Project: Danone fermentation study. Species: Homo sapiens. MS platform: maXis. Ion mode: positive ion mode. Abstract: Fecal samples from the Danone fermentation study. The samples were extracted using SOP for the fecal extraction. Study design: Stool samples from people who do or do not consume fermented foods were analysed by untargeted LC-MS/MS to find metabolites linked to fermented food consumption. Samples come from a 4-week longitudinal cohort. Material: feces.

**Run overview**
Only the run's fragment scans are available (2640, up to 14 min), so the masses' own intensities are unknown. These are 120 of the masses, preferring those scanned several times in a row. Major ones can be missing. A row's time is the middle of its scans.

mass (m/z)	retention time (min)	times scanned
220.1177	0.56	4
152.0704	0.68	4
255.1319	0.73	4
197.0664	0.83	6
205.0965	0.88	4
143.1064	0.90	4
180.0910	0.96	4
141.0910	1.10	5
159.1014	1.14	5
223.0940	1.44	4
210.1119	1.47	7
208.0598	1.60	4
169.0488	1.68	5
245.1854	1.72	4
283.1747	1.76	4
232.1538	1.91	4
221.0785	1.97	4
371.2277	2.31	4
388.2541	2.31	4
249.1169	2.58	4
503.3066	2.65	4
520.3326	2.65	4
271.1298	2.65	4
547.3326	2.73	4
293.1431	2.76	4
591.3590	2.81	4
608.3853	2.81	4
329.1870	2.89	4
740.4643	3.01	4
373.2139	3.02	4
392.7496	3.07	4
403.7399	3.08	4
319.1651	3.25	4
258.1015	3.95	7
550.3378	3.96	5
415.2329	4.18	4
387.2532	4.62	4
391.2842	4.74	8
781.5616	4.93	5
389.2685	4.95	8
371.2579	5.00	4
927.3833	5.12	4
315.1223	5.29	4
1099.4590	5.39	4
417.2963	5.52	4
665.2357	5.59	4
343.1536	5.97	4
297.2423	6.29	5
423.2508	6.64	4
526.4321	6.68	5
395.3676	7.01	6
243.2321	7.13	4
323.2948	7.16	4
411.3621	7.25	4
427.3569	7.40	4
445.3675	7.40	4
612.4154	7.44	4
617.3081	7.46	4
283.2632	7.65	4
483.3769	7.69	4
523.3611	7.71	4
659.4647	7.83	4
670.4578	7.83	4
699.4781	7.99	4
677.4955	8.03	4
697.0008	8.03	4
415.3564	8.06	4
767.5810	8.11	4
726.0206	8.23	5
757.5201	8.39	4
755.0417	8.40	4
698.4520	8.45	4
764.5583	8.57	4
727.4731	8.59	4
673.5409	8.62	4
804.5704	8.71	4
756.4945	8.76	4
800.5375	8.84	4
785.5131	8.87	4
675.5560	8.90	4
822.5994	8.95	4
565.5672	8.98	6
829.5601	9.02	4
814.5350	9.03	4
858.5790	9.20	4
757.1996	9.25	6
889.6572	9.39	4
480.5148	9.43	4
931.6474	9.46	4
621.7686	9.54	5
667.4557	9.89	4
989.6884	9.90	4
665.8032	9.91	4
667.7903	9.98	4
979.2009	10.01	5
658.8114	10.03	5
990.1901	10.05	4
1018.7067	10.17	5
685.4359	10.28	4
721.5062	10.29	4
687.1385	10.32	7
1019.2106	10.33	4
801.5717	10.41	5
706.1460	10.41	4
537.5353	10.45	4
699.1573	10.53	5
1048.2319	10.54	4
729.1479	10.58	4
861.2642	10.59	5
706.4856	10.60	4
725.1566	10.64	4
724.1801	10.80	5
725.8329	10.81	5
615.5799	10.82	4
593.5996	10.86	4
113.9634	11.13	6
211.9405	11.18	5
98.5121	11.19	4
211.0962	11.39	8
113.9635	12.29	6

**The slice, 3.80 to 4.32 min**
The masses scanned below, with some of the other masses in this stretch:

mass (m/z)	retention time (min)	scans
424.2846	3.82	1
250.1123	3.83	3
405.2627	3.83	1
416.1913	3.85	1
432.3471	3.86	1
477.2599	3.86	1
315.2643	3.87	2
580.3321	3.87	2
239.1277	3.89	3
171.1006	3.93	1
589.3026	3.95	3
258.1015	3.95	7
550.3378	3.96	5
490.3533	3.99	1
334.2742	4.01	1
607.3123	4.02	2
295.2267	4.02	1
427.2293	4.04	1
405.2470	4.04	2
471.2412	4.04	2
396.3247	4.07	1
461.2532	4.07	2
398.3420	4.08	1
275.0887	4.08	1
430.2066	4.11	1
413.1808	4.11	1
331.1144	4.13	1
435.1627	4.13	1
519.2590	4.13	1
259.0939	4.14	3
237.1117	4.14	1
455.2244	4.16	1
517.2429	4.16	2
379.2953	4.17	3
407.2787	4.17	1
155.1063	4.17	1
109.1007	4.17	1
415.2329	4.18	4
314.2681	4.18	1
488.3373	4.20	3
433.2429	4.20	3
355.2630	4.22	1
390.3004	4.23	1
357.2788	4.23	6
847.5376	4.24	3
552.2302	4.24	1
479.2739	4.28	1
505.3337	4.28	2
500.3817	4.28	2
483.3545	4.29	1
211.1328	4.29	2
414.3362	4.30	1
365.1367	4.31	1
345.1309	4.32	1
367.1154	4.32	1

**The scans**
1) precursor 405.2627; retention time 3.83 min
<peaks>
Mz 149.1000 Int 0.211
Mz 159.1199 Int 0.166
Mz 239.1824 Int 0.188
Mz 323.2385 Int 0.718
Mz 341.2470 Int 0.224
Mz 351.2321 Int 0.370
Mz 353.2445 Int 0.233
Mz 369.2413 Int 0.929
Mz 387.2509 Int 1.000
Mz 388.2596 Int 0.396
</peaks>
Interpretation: Likely formula C24H36O5 ([M+H]+, ion C24H37O5+). A better scan would help confirm this.
Annotated peaks: 341.2470: C23H33O2+ (CH2O2 + H2O lost) | 351.2321: C24H31O2+ (3 H2O lost) | 369.2413: C24H33O3+ (2 H2O lost) | 387.2509: C24H35O4+ (H2O lost) | 388.2596: C24H36O4+•

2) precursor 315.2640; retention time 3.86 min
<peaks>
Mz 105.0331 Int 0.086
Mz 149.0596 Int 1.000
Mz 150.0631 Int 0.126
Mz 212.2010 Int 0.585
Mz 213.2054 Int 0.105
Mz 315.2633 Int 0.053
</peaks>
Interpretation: Tentatively carboxymethyl-[3-(decanoylamino)propyl]-dimethylazanium, CCCCCCCCCC(=O)NCCC[N+](C)(C)CC(=O)O (C17H34N2O3, [M+H]+). A better scan would help confirm this.
Possible structures for C17H35N2O3 [M+H]+ (probability): carboxymethyl-[3-(decanoylamino)propyl]-dimethylazanium, CCCCCCCCCC(=O)NCCC[N+](C)(C)CC(=O)O: 0.68 | something else: 0.32
Annotated peaks: 105.0331: C7H5O+ | 149.0596: C9H9O2+ | 212.2010: C13H26NO+ | 315.2633: precursor

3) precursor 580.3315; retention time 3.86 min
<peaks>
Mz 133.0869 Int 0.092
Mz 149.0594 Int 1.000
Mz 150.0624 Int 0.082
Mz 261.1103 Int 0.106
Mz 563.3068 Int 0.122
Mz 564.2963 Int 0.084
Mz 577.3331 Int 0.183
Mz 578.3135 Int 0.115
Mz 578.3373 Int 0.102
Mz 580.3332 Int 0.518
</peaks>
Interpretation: Best ion formula, uncertain: C27H50NO12+.
Annotated peaks: 149.0594: C9H9O2+ | 563.3068: C27H47O12+ (NH3 lost) | 580.3332: precursor

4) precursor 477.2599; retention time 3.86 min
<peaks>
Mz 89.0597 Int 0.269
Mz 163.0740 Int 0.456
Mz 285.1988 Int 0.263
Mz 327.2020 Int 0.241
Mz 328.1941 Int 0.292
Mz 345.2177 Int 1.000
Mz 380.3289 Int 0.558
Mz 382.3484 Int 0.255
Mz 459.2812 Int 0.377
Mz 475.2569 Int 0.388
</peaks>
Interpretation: Losses from the precursor: C5H8O4 to 345.2177. By mass alone: 89.0597 C4H9O2+. Possible markers: 89.0597 (polyethylene glycol unit).

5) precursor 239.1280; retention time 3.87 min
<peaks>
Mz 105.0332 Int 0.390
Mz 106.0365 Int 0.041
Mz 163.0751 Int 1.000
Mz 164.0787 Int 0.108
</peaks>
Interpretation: Likely formula C13H18O4 ([M+H]+, ion C13H19O4+). Class: Benzene and substituted derivatives.
Annotated peaks: 105.0332: C7H5O+ | 163.0751: C10H11O2+ (C3H8O2 lost)

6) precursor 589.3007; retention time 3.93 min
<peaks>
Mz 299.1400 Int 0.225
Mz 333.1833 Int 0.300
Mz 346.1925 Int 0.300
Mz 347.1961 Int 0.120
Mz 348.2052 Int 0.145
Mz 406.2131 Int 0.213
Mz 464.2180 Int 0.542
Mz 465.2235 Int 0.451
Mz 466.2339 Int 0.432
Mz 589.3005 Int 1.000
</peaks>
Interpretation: Likely formula C33H40N4O6 ([M+H]+, ion C33H41N4O6+). Class: Tetrapyrroles and derivatives.
Possible structures for C33H40N4O6 [M+H]+ (probability): CC=C1C(=CC2=NC(=Cc3[nH]c(CC4NC(=O)C(CC)=C4C)c(C)c3CCC(=O)O)C(CCC(=O)O)=C2C)NC(=O)C1C (in silico): 0.13 | something else: 0.87
Annotated peaks: 299.1400: C17H19N2O3+ | 348.2052: C22H26N3O+ | 406.2131: C24H28N3O3+ | 464.2180: C26H30N3O5+ | 465.2235: C26H31N3O5+• | 466.2339: C26H32N3O5+ | 589.3005: precursor

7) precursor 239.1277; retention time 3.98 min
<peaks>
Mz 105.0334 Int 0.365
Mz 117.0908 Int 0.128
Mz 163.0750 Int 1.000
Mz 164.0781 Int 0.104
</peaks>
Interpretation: Likely formula C13H18O4 ([M+H]+, ion C13H19O4+). Class: Benzene and substituted derivatives.
Annotated peaks: 105.0334: C7H5O+ | 117.0908: C6H13O2+ | 163.0750: C10H11O2+ (C3H8O2 lost)

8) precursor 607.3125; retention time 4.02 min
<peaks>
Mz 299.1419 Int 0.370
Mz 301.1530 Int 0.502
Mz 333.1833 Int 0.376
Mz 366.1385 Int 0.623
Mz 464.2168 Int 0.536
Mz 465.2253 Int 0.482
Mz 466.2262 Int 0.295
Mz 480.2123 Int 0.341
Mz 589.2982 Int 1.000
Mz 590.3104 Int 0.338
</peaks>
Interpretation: Best ion formula, uncertain: C33H43N4O7+.
Annotated peaks: 299.1419: C22H19O+ | 301.1530: C17H21N2O3+ | 464.2168: C26H30N3O5+ | 466.2262: C30H30N2O3+• | 480.2123: C26H30N3O6+ | 590.3104: C33H42N4O6+•

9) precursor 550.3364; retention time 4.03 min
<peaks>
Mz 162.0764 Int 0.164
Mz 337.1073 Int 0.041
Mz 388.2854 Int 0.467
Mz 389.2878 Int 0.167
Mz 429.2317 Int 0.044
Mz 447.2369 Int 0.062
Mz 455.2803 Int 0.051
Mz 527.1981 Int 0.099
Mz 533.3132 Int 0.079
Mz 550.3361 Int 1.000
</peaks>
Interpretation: Best ion formula, uncertain: C30H48NO8+.
Annotated peaks: 162.0764: C6H12NO4+ | 388.2854: C24H38NO3+ | 447.2369: C25H35O7+ | 455.2803: C28H39O5+ | 550.3361: precursor

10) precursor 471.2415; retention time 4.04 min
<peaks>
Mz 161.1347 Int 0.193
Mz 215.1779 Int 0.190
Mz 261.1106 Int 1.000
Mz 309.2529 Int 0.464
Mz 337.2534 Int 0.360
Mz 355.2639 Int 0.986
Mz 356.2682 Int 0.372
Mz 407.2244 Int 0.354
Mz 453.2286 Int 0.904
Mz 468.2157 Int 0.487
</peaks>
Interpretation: Likely formula C24H38O7S ([M+H]+, ion C24H39O7S+).

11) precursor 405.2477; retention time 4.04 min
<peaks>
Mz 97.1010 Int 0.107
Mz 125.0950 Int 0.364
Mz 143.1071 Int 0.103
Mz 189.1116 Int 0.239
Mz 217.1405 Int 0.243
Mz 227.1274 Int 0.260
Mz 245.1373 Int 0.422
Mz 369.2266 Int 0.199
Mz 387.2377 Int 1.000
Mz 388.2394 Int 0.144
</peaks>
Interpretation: Best ion formula, uncertain: C20H37O8+.
Annotated peaks: 97.1010: C7H13+ | 125.0950: C8H13O+ | 143.1071: C8H15O2+ | 189.1116: C9H17O4+ | 227.1274: C12H19O4+ | 245.1373: C12H21O5+ | 369.2266: C20H33O6+ (2 H2O lost) | 387.2377: C20H35O7+ (H2O lost)

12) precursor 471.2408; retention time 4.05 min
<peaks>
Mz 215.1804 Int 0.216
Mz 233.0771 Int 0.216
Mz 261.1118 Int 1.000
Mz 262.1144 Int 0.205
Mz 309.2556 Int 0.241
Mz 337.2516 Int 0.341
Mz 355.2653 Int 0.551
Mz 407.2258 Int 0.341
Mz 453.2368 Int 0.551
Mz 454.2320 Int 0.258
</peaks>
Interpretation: Likely formula C24H38O7S ([M+H]+, ion C24H39O7S+).

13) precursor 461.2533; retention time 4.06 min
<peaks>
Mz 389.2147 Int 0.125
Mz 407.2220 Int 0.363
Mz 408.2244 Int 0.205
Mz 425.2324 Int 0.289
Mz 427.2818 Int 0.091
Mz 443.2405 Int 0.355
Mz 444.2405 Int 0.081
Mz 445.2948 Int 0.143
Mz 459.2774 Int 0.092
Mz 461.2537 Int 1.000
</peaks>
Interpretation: The ion is C26H37O7+.

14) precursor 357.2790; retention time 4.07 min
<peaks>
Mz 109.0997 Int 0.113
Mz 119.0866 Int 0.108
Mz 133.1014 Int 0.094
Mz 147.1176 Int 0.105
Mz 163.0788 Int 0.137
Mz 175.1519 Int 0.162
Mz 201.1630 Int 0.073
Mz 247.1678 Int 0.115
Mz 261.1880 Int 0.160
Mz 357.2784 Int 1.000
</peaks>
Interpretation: The ion is C24H37O2+.

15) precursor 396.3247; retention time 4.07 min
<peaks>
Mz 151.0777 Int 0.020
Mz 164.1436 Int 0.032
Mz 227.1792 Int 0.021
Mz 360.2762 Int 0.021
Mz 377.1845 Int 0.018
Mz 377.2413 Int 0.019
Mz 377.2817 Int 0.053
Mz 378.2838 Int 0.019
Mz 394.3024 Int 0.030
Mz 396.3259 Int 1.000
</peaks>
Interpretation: By mass alone: 164.1436 C11H18N+.

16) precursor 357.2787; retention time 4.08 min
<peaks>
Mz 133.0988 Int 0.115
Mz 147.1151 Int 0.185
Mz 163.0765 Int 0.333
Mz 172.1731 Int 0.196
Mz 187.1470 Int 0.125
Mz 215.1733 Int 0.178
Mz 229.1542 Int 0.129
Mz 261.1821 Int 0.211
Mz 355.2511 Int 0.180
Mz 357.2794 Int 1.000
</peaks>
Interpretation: The ion is C24H37O2+. A better scan would help confirm this.

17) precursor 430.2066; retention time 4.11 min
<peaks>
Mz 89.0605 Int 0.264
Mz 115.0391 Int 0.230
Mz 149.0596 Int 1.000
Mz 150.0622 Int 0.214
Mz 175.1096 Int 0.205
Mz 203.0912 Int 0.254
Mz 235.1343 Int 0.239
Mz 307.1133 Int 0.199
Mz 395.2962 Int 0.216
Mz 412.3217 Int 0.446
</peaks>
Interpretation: The ion is C20H32NO9+. A better scan would help confirm this.

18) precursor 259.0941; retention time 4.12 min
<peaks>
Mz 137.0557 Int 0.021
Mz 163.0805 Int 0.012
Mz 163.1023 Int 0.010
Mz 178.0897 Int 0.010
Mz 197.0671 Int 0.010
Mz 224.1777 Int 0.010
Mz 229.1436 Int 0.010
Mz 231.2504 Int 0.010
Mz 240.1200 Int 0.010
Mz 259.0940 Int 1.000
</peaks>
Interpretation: Best ion formula, uncertain: C13H16NaO4+. A better scan would help confirm this.

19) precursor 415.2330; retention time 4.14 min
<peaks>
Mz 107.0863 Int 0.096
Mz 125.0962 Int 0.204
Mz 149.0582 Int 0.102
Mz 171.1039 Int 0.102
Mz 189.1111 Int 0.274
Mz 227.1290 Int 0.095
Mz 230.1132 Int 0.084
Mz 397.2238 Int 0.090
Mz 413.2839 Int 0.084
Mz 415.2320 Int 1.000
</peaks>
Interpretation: The ion is C21H35O8+. A better scan would help confirm this.

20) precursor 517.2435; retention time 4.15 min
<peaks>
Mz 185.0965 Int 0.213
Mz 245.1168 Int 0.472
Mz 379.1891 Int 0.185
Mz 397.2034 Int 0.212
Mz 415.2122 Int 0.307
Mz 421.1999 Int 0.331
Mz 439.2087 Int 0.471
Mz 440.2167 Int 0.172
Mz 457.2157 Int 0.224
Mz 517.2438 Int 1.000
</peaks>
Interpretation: Best ion formula, uncertain: C28H37O9+. A better scan would help confirm this.

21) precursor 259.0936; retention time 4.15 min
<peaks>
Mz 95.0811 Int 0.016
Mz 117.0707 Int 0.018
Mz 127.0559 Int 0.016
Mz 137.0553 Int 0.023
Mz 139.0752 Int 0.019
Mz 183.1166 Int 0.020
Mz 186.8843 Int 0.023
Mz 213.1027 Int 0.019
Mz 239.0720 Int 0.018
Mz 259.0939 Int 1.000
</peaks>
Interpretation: Best ion formula, uncertain: C13H16NaO4+. A better scan would help confirm this.

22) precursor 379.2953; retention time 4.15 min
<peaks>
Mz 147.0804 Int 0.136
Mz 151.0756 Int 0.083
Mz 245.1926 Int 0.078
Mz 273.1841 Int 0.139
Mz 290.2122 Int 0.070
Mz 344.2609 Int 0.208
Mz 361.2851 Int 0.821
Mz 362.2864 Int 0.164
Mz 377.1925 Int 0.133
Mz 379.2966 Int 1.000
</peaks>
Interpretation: The ion is C22H39N2O3+. A better scan would help confirm this.
Annotated peaks: 147.0804: C10H11O+ | 151.0756: C9H11O2+ | 290.2122: C18H28NO2+ (C4H11NO lost) | 361.2851: C22H37N2O2+ (H2O lost) | 379.2966: precursor

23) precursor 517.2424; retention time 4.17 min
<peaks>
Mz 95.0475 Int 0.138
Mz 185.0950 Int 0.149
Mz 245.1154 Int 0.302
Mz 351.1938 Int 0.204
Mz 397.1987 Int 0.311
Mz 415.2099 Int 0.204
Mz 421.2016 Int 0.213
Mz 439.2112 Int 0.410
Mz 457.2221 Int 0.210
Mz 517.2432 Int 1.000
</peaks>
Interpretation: Likely formula C28H36O9 ([M+H]+, ion C28H37O9+).
Annotated peaks: 185.0950: C13H13O+ | 351.1938: C23H27O3+ | 397.1987: C24H29O5+ | 415.2099: C24H31O6+ | 421.2016: C26H29O5+ | 439.2112: C26H31O6+ (C2H6O3 lost) | 457.2221: C26H33O7+ (C2H4O2 lost) | 517.2432: precursor

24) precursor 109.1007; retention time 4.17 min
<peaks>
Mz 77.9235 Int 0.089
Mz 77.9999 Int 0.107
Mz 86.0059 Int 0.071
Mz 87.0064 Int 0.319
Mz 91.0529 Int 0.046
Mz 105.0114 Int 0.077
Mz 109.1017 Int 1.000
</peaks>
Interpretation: The ion is C8H13+. A better scan would help confirm this.

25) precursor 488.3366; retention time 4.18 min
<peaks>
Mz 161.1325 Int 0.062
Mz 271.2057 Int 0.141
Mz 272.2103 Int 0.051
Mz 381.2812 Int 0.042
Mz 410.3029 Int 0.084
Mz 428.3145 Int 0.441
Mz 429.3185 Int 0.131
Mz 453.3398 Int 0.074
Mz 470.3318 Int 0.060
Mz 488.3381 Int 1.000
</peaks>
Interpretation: The ion is C29H46NO5+. A better scan would help confirm this.
Annotated peaks: 161.1325: C12H17+ | 271.2057: C19H27O+ | 428.3145: C27H42NO3+ (C2H4O2 lost) | 488.3381: precursor

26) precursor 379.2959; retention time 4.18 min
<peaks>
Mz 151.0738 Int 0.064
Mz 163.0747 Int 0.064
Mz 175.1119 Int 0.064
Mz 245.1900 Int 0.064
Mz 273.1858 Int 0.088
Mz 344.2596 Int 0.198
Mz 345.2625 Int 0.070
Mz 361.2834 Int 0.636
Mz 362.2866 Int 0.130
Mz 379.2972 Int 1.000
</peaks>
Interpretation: Likely formula C22H38N2O3 ([M+H]+, ion C22H39N2O3+).
Annotated peaks: 163.0747: C10H11O2+ | 175.1119: C12H15O+ | 245.1900: C17H25O+ | 361.2834: C22H37N2O2+ (H2O lost) | 379.2972: precursor

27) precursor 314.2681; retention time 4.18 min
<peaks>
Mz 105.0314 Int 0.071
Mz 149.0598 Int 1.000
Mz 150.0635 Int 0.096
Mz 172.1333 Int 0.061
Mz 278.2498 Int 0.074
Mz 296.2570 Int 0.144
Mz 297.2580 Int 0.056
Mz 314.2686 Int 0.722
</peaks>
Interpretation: The ion is C18H36NO3+. A better scan would help confirm this.

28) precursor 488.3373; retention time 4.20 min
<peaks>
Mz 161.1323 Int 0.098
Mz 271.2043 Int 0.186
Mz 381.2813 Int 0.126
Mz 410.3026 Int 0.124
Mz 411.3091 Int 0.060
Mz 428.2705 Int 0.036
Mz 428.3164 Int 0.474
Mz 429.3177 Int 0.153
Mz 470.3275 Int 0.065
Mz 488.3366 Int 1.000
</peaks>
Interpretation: Likely formula C29H45NO5 ([M+H]+, ion C29H46NO5+). Class: Steroids and steroid derivatives.
Annotated peaks: 161.1323: C12H17+ | 271.2043: C19H27O+ | 410.3026: C24H42O5+• | 411.3091: C24H43O5+ (C5H3N lost) | 428.3164: C27H42NO3+ (C2H4O2 lost) | 470.3275: C29H44NO4+ (H2O lost) | 488.3366: precursor

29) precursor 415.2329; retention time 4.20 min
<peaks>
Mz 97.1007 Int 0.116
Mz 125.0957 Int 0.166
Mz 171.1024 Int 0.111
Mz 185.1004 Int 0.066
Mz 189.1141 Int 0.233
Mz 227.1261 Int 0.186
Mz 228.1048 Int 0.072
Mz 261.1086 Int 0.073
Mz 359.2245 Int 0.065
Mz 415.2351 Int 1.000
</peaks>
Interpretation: By mass alone: 97.1007 C7H13+.

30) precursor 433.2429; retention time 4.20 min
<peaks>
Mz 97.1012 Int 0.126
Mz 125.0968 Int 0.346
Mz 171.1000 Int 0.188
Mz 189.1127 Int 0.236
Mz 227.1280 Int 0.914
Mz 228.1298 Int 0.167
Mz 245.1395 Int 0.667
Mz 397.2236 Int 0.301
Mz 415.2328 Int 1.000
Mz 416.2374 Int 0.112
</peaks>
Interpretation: Best ion formula, uncertain: C21H37O9+.
Annotated peaks: 97.1012: C7H13+ | 125.0968: C8H13O+ | 189.1127: C9H17O4+ | 227.1280: C12H19O4+ | 415.2328: C21H35O8+ (H2O lost)

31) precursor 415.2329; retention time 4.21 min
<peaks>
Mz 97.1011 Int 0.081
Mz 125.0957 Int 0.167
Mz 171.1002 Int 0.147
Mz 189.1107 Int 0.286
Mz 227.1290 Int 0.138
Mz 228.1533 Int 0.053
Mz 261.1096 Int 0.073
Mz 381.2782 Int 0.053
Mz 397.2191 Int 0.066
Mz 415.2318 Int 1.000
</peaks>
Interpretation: The ion is C21H35O8+. A better scan would help confirm this.

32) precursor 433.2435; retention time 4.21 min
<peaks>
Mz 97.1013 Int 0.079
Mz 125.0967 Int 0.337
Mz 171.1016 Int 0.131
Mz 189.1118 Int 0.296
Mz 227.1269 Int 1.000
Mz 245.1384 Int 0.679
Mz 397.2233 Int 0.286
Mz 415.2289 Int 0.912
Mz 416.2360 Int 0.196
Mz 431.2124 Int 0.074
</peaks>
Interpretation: Best ion formula, uncertain: C21H37O9+.
Annotated peaks: 97.1013: C7H13+ | 125.0967: C8H13O+ | 171.1016: C9H15O3+ | 189.1118: C9H17O4+ | 227.1269: C12H19O4+ | 245.1384: C12H21O5+ | 397.2233: C21H33O7+ (2 H2O lost)

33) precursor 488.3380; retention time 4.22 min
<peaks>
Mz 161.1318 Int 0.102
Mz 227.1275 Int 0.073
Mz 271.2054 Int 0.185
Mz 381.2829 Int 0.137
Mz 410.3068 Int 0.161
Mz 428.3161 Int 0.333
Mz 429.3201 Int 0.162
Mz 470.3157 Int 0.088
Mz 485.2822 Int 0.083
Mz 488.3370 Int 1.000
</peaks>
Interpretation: Best ion formula, uncertain: C29H46NO5+.

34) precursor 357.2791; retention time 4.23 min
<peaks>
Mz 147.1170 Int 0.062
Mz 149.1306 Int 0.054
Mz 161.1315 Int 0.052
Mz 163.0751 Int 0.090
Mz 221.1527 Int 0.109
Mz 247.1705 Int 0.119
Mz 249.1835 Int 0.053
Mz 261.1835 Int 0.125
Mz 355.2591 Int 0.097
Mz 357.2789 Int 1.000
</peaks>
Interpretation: The ion is C24H37O2+.
Annotated peaks: 147.1170: C11H15+ | 161.1315: C12H17+ | 163.0751: C10H11O2+ | 221.1527: C14H21O2+ | 249.1835: C16H25O2+ | 261.1835: C17H25O2+ (C7H12 lost) | 357.2789: precursor

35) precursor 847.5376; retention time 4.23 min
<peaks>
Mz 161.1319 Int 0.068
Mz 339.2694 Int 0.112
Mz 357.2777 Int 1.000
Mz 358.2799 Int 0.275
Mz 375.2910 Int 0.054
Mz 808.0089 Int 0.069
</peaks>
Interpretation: Best ion formula, uncertain: C48H79O10S+. A better scan would help confirm this.
Annotated peaks: 161.1319: C12H17+ | 339.2694: C24H35O+ | 357.2777: C24H37O2+ | 375.2910: C21H43O3S+

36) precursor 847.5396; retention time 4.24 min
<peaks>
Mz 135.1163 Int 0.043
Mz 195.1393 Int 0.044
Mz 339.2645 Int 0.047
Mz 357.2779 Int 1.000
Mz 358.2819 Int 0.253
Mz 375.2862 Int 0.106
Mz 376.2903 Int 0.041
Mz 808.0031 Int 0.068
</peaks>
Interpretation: Best ion formula, uncertain: C48H79O10S+. A better scan would help confirm this.
Annotated peaks: 135.1163: C10H15+ | 357.2779: C24H37O2+

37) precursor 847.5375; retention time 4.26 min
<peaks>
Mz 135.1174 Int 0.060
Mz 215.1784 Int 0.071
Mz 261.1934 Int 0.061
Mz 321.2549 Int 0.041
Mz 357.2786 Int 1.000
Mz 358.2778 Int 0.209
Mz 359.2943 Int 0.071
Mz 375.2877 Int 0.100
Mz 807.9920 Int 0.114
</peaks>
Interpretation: Best ion formula, uncertain: C48H79O10S+.
Annotated peaks: 135.1174: C10H15+ | 215.1784: C16H23+ | 357.2786: C24H37O2+ | 359.2943: C24H39O2+ | 375.2877: C24H39O3+

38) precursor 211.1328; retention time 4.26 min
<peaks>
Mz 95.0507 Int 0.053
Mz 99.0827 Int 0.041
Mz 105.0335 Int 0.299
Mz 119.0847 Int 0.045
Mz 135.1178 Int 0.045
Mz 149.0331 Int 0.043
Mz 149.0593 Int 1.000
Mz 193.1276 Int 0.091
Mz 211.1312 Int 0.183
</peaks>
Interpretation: Likely formula C12H18O3 ([M+H]+, ion C12H19O3+). A better scan would help confirm this.
Annotated peaks: 105.0335: C7H5O+ | 119.0847: C9H11+ (C3H8O3 lost) | 149.0593: C9H9O2+ | 211.1312: precursor

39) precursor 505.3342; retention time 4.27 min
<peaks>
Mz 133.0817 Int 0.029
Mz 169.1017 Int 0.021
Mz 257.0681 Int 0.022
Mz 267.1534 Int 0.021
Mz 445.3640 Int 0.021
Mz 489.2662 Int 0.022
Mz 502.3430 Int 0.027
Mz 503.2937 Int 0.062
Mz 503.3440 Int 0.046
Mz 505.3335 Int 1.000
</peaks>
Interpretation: Best ion formula, uncertain: C24H50NaO9+. Another ion of the same compound would help confirm this.

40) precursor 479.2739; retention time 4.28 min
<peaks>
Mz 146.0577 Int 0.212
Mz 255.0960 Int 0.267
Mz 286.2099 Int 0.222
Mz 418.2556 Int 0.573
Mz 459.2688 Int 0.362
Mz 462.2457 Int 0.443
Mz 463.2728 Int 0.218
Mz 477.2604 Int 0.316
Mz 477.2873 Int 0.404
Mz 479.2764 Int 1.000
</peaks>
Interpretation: Losses from the precursor: NH3 to 462.2457, HF to 459.2688.

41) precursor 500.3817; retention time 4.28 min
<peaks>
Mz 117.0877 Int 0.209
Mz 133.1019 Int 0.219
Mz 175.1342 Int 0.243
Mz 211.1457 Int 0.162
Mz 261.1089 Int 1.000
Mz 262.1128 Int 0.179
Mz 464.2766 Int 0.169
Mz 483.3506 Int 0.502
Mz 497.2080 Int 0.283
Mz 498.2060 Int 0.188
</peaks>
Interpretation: Best ion formula, uncertain: C24H54NO9+. A better scan would help confirm this. Much of the strong signal is not assigned to this ion.

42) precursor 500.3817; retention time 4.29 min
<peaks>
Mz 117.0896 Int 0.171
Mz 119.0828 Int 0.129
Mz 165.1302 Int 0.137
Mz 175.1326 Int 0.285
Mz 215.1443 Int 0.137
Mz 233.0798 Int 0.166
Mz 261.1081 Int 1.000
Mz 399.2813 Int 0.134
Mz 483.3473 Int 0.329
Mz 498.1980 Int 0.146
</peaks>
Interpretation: Best ion formula, uncertain: C24H54NO9+. A better scan would help confirm this. Much of the strong signal is not assigned to this ion.

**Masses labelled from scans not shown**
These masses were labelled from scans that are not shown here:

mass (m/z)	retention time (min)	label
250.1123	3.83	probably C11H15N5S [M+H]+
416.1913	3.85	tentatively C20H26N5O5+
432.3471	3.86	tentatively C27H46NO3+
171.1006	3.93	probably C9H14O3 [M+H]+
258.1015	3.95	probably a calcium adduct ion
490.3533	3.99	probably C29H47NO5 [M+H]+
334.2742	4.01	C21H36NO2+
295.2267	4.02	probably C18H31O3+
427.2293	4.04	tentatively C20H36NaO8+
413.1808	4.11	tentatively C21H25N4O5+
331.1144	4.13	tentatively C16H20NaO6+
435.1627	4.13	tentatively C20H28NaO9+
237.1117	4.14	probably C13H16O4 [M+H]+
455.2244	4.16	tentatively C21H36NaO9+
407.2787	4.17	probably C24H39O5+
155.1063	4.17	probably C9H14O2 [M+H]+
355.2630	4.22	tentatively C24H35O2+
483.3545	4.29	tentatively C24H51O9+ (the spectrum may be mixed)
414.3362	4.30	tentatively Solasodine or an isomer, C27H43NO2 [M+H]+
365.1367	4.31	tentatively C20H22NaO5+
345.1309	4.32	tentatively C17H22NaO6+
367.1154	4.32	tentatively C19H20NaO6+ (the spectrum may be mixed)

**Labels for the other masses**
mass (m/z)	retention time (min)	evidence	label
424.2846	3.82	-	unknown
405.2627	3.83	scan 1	probably C24H36O5 [M+H]+
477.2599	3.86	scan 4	unknown
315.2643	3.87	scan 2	tentatively carboxymethyl-[3-(decanoylamino)propyl]-dimethylazanium, C17H34N2O3 [M+H]+, usually a lab contaminant
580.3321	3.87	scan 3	tentatively C27H50NO12+
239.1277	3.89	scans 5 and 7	probably C13H18O4 [M+H]+
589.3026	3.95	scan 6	probably C33H40N4O6 [M+H]+
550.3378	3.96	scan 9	tentatively C30H48NO8+
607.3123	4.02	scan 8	tentatively C33H43N4O7+
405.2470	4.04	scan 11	tentatively C20H37O8+
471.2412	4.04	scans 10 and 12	probably C24H38O7S [M+H]+
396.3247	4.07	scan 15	unknown
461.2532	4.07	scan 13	probably C26H37O7+
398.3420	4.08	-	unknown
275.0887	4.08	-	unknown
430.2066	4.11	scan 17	probably C20H32NO9+
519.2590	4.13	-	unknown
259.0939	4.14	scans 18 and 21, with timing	probably [M+Na]+ of the molecule that gives 237.1117 (C13H16O4)
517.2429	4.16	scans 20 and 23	probably C28H36O9 [M+H]+
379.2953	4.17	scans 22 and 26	probably C22H38N2O3 [M+H]+
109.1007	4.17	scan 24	probably C8H13+
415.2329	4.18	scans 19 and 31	probably C21H35O8+
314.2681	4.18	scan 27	probably C18H36NO3+
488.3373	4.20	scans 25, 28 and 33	probably C29H45NO5 [M+H]+
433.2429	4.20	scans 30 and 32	tentatively C21H37O9+
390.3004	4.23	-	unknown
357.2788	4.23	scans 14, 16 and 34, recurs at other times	probably C24H37O2+ (perhaps background, or a peak's tail)
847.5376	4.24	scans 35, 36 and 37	tentatively C48H79O10S+
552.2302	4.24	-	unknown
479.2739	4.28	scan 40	unknown
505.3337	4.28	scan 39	tentatively C24H50NaO9+
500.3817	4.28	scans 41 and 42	tentatively C24H54NO9+ (the spectrum may be mixed)
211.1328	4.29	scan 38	probably C12H18O3 [M+H]+

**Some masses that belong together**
- At 4.14 min, 2 masses probably come from one molecule, C13H16O4: 237.1117 [M+H]+ and 259.0939 [M+Na]+.